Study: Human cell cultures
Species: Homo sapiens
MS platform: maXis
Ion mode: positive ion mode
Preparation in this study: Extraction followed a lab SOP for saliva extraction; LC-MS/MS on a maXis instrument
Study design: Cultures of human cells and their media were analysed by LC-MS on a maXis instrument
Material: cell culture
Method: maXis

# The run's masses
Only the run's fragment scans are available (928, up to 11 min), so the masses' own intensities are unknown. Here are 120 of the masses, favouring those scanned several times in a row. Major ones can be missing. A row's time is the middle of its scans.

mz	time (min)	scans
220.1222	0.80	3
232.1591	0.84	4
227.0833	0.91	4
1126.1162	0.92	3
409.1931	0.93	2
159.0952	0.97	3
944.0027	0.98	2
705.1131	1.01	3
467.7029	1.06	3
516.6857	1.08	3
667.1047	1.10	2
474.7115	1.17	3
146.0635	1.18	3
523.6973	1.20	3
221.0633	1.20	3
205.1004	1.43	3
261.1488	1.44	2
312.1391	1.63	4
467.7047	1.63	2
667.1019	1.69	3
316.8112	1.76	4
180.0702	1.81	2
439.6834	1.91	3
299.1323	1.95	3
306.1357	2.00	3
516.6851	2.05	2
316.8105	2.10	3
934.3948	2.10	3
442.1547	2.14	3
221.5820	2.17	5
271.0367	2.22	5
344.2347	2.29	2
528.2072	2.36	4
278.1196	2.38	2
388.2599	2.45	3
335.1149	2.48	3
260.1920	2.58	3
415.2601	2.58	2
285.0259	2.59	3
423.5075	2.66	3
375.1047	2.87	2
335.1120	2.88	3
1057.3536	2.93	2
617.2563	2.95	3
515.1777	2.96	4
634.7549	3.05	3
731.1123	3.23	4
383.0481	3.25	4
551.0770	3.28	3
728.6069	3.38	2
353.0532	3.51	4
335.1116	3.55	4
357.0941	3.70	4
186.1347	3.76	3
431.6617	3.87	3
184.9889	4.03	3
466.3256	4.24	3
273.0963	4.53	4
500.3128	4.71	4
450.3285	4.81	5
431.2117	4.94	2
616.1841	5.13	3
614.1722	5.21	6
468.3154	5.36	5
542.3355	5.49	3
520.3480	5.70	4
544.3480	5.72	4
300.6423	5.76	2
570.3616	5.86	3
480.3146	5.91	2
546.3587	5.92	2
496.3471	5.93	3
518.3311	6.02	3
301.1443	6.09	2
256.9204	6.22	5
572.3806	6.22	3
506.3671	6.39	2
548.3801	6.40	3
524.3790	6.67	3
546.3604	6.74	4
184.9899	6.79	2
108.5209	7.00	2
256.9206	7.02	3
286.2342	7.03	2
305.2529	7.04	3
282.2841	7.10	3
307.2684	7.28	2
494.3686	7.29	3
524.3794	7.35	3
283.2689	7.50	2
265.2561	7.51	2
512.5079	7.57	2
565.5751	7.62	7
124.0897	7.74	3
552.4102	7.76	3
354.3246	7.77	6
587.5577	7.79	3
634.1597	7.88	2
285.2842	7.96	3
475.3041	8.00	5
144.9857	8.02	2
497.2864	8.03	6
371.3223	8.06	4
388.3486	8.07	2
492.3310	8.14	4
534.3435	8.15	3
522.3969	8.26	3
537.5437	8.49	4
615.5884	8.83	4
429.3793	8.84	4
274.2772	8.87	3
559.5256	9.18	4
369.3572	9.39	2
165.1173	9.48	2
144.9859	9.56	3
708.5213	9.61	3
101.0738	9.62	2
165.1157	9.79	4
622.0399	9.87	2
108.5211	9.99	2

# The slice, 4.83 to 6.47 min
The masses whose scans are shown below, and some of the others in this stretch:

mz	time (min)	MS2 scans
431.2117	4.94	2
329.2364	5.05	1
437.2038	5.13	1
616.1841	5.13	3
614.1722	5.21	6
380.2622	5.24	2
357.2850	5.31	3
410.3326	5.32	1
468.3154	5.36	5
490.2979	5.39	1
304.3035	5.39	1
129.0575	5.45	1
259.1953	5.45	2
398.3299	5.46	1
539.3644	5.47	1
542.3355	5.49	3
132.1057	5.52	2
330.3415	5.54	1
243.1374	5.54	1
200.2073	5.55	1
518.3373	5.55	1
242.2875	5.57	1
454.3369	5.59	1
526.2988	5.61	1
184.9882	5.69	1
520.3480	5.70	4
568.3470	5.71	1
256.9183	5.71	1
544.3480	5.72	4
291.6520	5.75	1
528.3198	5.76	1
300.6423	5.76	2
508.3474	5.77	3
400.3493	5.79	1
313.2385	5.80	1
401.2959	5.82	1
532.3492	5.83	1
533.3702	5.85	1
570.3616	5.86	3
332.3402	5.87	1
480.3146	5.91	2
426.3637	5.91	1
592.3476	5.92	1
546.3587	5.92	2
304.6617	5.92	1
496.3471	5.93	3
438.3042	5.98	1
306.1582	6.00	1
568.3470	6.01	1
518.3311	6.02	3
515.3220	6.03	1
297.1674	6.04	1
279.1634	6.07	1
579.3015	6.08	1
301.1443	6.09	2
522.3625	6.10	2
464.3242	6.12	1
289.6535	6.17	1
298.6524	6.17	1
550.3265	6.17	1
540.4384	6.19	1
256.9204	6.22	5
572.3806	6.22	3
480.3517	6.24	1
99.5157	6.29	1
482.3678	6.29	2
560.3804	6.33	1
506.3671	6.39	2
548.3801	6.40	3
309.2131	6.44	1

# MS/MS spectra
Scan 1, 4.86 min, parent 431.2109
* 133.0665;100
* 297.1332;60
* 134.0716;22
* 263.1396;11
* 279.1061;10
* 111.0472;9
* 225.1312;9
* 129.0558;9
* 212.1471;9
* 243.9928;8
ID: Likely formula C24H30O7 ([M+H]+, ion C24H31O7+). A better scan would help confirm this. Confidence 0.90.
Fragment ions:
- 129.0558 C6H9O3+
- 133.0665 C9H9O+
- 297.1332 C15H21O6+ (loss of C9H10O)

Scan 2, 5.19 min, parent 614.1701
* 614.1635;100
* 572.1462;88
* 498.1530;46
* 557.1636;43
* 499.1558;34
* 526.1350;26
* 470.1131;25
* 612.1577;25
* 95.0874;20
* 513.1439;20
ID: Small ions: 95.0874 C7H11+.

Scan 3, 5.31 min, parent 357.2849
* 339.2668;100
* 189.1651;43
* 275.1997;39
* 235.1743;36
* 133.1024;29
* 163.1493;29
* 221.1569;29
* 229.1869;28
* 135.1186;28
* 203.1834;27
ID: Ion formula probably C24H37O2+. Confidence 0.54.
Fragment ions:
- 133.1024 C10H13+
- 135.1186 C10H15+
- 163.1493 C12H19+ (loss of C12H18O2)
- 189.1651 C14H21+ (loss of C10H16O2)
- 221.1569 C14H21O2+ (loss of C10H16)
- 275.1997 C18H27O2+ (loss of C6H10)
- 339.2668 C24H35O+ (loss of H2O)

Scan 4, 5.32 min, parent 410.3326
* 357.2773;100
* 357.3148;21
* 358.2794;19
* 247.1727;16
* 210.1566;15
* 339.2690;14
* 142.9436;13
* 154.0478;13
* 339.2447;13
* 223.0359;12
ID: Ion formula probably C24H44NO4+. Confidence 0.67.
Fragment ions:
- 339.2690 C24H35O+
- 357.2773 C24H37O2+ (loss of 2 H2O + NH3)

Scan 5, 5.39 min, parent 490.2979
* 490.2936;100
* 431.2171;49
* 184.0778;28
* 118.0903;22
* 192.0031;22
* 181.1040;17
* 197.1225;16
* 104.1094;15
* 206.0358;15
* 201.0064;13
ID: Likely the lipid LPC 14:0 (C22H46NO7P, [M+Na]+). Another ion of the same compound would help confirm this. Confidence 0.83.
Fragment ions:
- 181.1040 C14H13+
- 184.0778 C12H10NO+
- 192.0031 C3H8NNaO5P+
- 431.2171 C19H37NaO7P+ (loss of C3H9N)
- 490.2936 C22H46NNaO7P+ precursor

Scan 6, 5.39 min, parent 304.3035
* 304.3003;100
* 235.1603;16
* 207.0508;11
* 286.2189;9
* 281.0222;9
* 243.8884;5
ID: Ion formula probably C21H38N+. A better scan would help confirm this.

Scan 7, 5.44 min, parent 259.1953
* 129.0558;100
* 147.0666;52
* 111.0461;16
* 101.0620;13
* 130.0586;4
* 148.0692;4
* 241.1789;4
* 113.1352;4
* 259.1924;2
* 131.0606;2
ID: Likely formula C14H26O4 ([M+H]+, ion C14H27O4+). A better scan would help confirm this. Confidence 0.76.
Fragment ions:
- 101.0620 C5H9O2+ (loss of C9H18O2)
- 111.0461 C6H7O2+
- 129.0558 C6H9O3+ (loss of C8H18O)
- 147.0666 C6H11O4+ (loss of C8H16)
- 259.1924 C14H27O4+ precursor

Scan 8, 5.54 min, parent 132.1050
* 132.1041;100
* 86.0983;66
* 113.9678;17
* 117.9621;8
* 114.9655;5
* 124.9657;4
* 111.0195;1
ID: Mass differences fit CH2O2 to 86.0983. Small ions: 86.0983 C5H12N+.

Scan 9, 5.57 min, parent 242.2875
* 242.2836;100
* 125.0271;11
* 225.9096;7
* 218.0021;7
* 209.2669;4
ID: Ion formula probably C16H36N+.

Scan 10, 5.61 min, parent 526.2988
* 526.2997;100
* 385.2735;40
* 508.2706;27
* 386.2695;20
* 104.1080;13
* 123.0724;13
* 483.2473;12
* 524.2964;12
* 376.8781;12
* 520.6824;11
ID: Mass differences fit C2H8NO4P to 385.2735. Small ions: 104.1080 C5H14NO+.

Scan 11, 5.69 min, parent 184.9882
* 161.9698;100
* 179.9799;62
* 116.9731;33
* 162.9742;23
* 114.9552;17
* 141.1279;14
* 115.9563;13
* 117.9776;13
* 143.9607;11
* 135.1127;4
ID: Reads as inorganic or metal-containing ion. A better scan would help confirm this. Confidence 0.66.

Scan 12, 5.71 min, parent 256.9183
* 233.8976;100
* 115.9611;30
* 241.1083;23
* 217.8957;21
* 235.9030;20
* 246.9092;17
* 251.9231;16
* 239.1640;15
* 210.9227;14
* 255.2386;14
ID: Reads as inorganic or metal-containing ion. A better scan would help confirm this. Confidence 0.73.

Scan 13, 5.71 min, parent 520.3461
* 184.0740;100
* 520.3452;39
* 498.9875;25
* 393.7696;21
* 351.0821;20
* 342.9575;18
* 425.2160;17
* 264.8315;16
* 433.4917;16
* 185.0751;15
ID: Ion formula probably C26H51NO7P+.

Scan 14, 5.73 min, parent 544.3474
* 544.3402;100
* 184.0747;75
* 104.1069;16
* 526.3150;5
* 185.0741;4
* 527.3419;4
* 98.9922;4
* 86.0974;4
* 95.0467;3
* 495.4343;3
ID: Likely the lipid LPC 20:4 (C28H50NO7P, [M+H]+). Confidence 0.75.
Fragment ions:
- 86.0974 C5H12N+
- 104.1069 C5H14NO+
- 544.3402 C28H51NO7P+ precursor

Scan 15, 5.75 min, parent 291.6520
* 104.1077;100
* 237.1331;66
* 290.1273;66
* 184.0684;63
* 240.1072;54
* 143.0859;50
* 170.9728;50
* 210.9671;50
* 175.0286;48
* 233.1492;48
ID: Unknown.

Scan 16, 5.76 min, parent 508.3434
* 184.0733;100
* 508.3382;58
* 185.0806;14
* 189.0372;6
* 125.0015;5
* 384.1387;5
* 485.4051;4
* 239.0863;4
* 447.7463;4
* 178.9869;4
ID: Likely the lipid LPC 17:1 (C25H50NO7P, [M+H]+). Confidence 0.89.
Fragment ions:
- 125.0015 C2H6O4P+
- 184.0733 C5H15NO4P+
- 185.0806 C9H13O4+
- 508.3382 C25H51NO7P+ precursor

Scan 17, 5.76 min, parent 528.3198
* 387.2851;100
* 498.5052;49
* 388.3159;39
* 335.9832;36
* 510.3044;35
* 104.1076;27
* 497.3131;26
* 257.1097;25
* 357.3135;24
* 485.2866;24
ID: Mass differences fit H2O to 510.3044. Small ions: 104.1076 C5H14NO+.

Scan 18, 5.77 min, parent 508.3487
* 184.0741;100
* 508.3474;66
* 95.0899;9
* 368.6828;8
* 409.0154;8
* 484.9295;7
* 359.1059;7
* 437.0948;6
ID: Likely the lipid LPC 17:1 (C25H50NO7P, [M+H]+). A better scan would help confirm this. Confidence 0.87.
Fragment ions:
- 184.0741 C5H15NO4P+
- 508.3474 C25H51NO7P+ precursor

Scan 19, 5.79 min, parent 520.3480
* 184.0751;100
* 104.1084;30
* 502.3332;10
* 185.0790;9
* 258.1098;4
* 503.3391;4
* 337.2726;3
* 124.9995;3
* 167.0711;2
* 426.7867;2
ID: Likely formula C26H50NO7P ([M+H]+, ion C26H51NO7P+). Confidence 0.98.
Fragment ions:
- 104.1084 C5H14NO+
- 502.3332 C26H49NO6P+ (loss of H2O)

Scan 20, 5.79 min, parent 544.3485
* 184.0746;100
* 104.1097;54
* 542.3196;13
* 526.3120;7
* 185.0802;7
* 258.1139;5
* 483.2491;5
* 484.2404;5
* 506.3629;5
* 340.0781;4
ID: Likely formula C28H50NO7P ([M+H]+, ion C28H51NO7P+). A better scan would help confirm this. Confidence 0.77.

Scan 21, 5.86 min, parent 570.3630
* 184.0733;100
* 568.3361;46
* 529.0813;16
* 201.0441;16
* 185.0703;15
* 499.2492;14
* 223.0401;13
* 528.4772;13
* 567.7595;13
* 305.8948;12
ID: Likely formula C30H52NO7P ([M+H]+, ion C30H53NO7P+). A better scan would help confirm this. Confidence 0.88.
Fragment ions:
- 184.0733 C5H15NO4P+

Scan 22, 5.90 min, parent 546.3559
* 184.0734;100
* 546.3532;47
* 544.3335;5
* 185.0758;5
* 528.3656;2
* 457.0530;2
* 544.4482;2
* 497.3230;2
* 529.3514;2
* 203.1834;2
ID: Likely formula C28H52NO7P ([M+H]+, ion C28H53NO7P+). Confidence 0.70. Likely class: Glycerophospholipids. A better scan would help confirm this.
Fragment ions:
- 184.0734 C5H15NO4P+
- 546.3532 C28H53NO7P+ precursor

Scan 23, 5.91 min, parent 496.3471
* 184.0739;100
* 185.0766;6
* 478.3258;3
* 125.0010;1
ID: Ion formula probably C24H51NO7P+. A better scan would help confirm this. Confidence 0.89.
Fragment ions:
- 184.0739 C5H15NO4P+

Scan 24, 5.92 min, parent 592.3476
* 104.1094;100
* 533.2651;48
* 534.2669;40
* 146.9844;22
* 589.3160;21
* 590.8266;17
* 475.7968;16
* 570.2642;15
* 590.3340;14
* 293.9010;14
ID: Appears at about the same time as scan 21, and the two masses fit one molecule, C30H52NO7P, as [M+H]+ there and [M+Na]+ here. The ion is then C30H52NNaO7P+.

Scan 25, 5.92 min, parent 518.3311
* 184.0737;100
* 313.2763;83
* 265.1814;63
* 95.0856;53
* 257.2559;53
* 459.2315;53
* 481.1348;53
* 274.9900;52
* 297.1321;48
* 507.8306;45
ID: Ion formula C24H50NNaO7P+; adduct and structure open. A better scan would help confirm this.

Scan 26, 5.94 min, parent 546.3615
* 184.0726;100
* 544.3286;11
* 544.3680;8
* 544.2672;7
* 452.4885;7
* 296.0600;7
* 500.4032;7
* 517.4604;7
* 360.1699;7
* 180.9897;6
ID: Ion formula probably C28H53NO7P+. Confidence 0.59.
Fragment ions:
- 180.9897 C4H6O6P+
- 184.0726 C5H15NO4P+

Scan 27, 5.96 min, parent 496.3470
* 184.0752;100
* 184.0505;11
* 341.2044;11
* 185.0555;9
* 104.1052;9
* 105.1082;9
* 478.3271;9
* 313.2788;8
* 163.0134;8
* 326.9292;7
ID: Ion formula probably C24H51NO7P+. Confidence 0.82.
Fragment ions:
- 478.3271 C24H49NO6P+ (loss of H2O)

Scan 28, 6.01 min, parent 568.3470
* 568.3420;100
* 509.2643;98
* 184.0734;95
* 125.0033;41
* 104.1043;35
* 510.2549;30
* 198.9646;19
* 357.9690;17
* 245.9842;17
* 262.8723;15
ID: A weak lead: LPC 22:6, C30H50NO7P, [M+H]+. Confidence 0.59.
Fragment ions:
- 184.0734 C5H15NO4P+
- 509.2643 C27H42O7P+ (loss of C3H9N)
- 568.3420 C30H51NO7P+ precursor

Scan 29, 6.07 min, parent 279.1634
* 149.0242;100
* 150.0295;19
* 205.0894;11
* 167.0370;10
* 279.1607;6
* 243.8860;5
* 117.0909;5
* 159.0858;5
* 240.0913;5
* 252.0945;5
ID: [M+H]+ of C16H22O4; a weak lead is Dibutyl phthalate, CCCCOC(=O)c1ccccc1C(=O)OCCCC or something close to it. Confidence 0.61. Likely class: Benzene and substituted derivatives. A better scan would help confirm this.
Candidates for C16H22O4 [M+H]+, with the chance of each:
- Dibutyl phthalate, CCCCOC(=O)c1ccccc1C(=O)OCCCC (44%)
- Butyl isobutyl phthalate, CCCCOC(=O)c1ccccc1C(=O)OCC(C)C (12%)
- Diisobutyl phthalate, CC(C)COC(=O)c1ccccc1C(=O)OCC(C)C (5%)
- Octyl hydrogen phthalate, CCCCCCCCOC(=O)c1ccccc1C(=O)O (3%)
- something else (36%)
Fragment ions:
- 117.0909 C6H13O2+ (loss of C10H10O2)
- 149.0242 C8H5O3+ (loss of C8H18O)
- 279.1607 C16H23O4+ precursor

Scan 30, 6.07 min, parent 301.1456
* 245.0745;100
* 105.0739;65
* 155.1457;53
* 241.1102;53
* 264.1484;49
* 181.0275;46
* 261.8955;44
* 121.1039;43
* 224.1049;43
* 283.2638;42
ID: Appears at about the same time as scan 29, and the two masses fit one molecule, C16H22O4, as [M+H]+ there and [M+Na]+ here. So this ion is probably C16H22NaO4+.

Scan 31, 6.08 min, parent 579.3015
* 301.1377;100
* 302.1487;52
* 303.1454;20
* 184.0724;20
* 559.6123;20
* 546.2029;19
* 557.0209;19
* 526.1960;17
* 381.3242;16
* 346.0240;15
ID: Elutes with scan 29, and the two masses fit one molecule, C16H22O4, as [M+H]+ there and [2M+Na]+ here. So this ion is probably C32H44NaO8+.

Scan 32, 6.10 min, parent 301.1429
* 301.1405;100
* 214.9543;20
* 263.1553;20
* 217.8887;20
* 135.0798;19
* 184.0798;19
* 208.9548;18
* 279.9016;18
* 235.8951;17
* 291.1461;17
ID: Appears at about the same time as scan 29, and together they fit one molecule, C16H22O4, as [M+H]+ there and [M+Na]+ here. So this ion is probably C16H22NaO4+.

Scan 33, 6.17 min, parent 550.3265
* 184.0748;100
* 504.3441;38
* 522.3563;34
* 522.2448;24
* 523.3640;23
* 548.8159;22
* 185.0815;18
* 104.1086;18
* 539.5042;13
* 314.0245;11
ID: Small ions: 104.1086 C5H14NO+.

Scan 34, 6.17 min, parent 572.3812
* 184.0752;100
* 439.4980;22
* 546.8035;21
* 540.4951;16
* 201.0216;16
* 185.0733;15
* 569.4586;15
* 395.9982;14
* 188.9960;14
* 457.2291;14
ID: Ion formula C30H55NO7P+; adduct and structure open. A better scan would help confirm this.

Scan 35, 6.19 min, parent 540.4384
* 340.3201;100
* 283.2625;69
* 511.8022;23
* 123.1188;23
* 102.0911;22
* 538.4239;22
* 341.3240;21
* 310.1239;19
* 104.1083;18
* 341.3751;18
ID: Small ions: 123.1188 C9H15+, 104.1083 C5H14NO+.

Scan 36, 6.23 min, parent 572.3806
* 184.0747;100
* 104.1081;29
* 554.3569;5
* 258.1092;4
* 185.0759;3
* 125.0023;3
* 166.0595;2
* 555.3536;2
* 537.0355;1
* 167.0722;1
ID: A weak lead: LPC 22:4, C30H54NO7P, [M+H]+. Confidence 0.52.
Fragment ions:
- 104.1081 C5H14NO+
- 258.1092 C8H21NO6P+
- 554.3569 C30H53NO6P+ (loss of H2O)

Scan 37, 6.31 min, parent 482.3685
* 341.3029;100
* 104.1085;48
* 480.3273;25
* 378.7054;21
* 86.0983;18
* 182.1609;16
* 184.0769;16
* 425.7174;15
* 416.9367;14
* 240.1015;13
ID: Likely the lipid LPC O-16:0 (C24H52NO6P, [M+H]+). A better scan would help confirm this. Confidence 0.76.
Fragment ions:
- 86.0983 C5H12N+
- 104.1085 C5H14NO+
- 341.3029 C21H41O3+

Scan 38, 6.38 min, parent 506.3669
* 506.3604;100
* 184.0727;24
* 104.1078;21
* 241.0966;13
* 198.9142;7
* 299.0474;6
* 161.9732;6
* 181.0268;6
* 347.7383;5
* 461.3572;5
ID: Likely formula C26H52NO6P ([M+H]+, ion C26H53NO6P+).

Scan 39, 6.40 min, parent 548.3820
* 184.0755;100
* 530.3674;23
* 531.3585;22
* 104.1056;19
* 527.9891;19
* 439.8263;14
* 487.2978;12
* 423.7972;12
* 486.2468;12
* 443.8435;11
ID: Mass differences fit H2O to 530.3674. Small ions: 104.1056 C5H14NO+. Formula candidates: C28H54NO9+ 0.24.

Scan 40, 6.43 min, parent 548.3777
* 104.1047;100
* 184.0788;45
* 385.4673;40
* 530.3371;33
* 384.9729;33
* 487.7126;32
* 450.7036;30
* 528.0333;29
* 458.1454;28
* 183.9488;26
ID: Ion formula probably C28H55NO7P+. A better scan would help confirm this. Much of the strong signal is not assigned to this ion.

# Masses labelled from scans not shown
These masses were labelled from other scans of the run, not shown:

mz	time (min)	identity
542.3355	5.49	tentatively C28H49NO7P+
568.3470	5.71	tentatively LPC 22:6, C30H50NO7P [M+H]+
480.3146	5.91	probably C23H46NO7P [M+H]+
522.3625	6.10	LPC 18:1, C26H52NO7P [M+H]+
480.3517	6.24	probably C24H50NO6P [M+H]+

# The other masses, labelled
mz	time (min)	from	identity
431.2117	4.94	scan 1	probably C24H30O7 [M+H]+
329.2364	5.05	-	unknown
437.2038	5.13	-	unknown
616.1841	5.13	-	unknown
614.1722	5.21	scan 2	unknown
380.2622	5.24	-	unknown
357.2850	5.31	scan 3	tentatively C24H37O2+
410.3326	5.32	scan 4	tentatively C24H44NO4+
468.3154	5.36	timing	probably [M+H]+ of the molecule that gives 490.2979 (likely LPC 14:0)
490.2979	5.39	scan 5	likely LPC 14:0, C22H46NO7P [M+Na]+
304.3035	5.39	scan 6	tentatively C21H38N+
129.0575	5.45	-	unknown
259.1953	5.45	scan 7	probably C14H26O4 [M+H]+
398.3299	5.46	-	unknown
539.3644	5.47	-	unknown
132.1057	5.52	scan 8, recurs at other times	unknown (perhaps background, or a peak's tail)
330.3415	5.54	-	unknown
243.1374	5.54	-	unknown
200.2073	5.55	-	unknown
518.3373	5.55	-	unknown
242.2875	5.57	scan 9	tentatively C16H36N+
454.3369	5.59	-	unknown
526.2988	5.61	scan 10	unknown
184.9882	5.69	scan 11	probably an inorganic or metal-containing ion
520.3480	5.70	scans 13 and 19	probably C26H50NO7P [M+H]+
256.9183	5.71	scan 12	probably an inorganic or metal-containing ion
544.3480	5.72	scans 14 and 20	likely LPC 20:4, C28H50NO7P [M+H]+
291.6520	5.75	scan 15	unknown
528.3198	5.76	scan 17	unknown
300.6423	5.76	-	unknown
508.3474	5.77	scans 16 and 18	likely LPC 17:1, C25H50NO7P [M+H]+
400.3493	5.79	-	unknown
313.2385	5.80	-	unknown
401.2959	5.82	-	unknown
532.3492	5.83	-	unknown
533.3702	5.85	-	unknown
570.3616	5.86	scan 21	probably C30H52NO7P [M+H]+
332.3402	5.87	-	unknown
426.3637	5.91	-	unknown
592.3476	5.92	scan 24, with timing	probably [M+Na]+ of the molecule that gives 570.3616 (C30H52NO7P)
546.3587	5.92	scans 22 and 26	probably C28H52NO7P [M+H]+
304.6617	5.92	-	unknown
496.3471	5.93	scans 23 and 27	tentatively C24H51NO7P+
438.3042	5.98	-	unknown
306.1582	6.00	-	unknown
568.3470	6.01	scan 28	tentatively LPC 22:6, C30H50NO7P [M+H]+
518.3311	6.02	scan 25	probably C24H50NNaO7P+
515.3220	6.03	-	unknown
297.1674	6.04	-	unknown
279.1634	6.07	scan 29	tentatively Dibutyl phthalate or an isomer, C16H22O4 [M+H]+, usually a lab contaminant
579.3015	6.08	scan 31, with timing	probably [2M+Na]+ of the molecule that gives 279.1634 (tentatively Dibutyl phthalate or an isomer), usually a lab contaminant
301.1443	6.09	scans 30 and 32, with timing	probably [M+Na]+ of the molecule that gives 279.1634 (tentatively Dibutyl phthalate or an isomer), usually a lab contaminant
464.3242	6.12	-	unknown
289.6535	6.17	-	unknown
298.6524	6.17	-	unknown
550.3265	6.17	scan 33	unknown
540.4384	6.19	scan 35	unknown
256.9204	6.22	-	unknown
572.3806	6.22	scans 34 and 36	tentatively LPC 22:4, C30H54NO7P [M+H]+
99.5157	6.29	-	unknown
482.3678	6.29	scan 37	likely LPC O-16:0, C24H52NO6P [M+H]+
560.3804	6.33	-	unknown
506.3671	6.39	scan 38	probably C26H52NO6P [M+H]+
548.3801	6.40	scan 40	tentatively C28H55NO7P+ (the spectrum may be mixed)
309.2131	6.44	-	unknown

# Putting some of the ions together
- At 5.39 min, 2 masses probably come from one molecule, likely LPC 14:0 (C22H46NO7P): 490.2979 [M+Na]+ and 468.3154 [M+H]+.
- At 5.86 min, 2 masses probably come from one molecule, C30H52NO7P: 570.3616 [M+H]+ and 592.3476 [M+Na]+.
- At 6.07 min, 3 masses probably come from one molecule, tentatively Dibutyl phthalate or an isomer (C16H22O4), usually a lab contaminant: 279.1634 [M+H]+, 301.1443 [M+Na]+ and 579.3015 [2M+Na]+.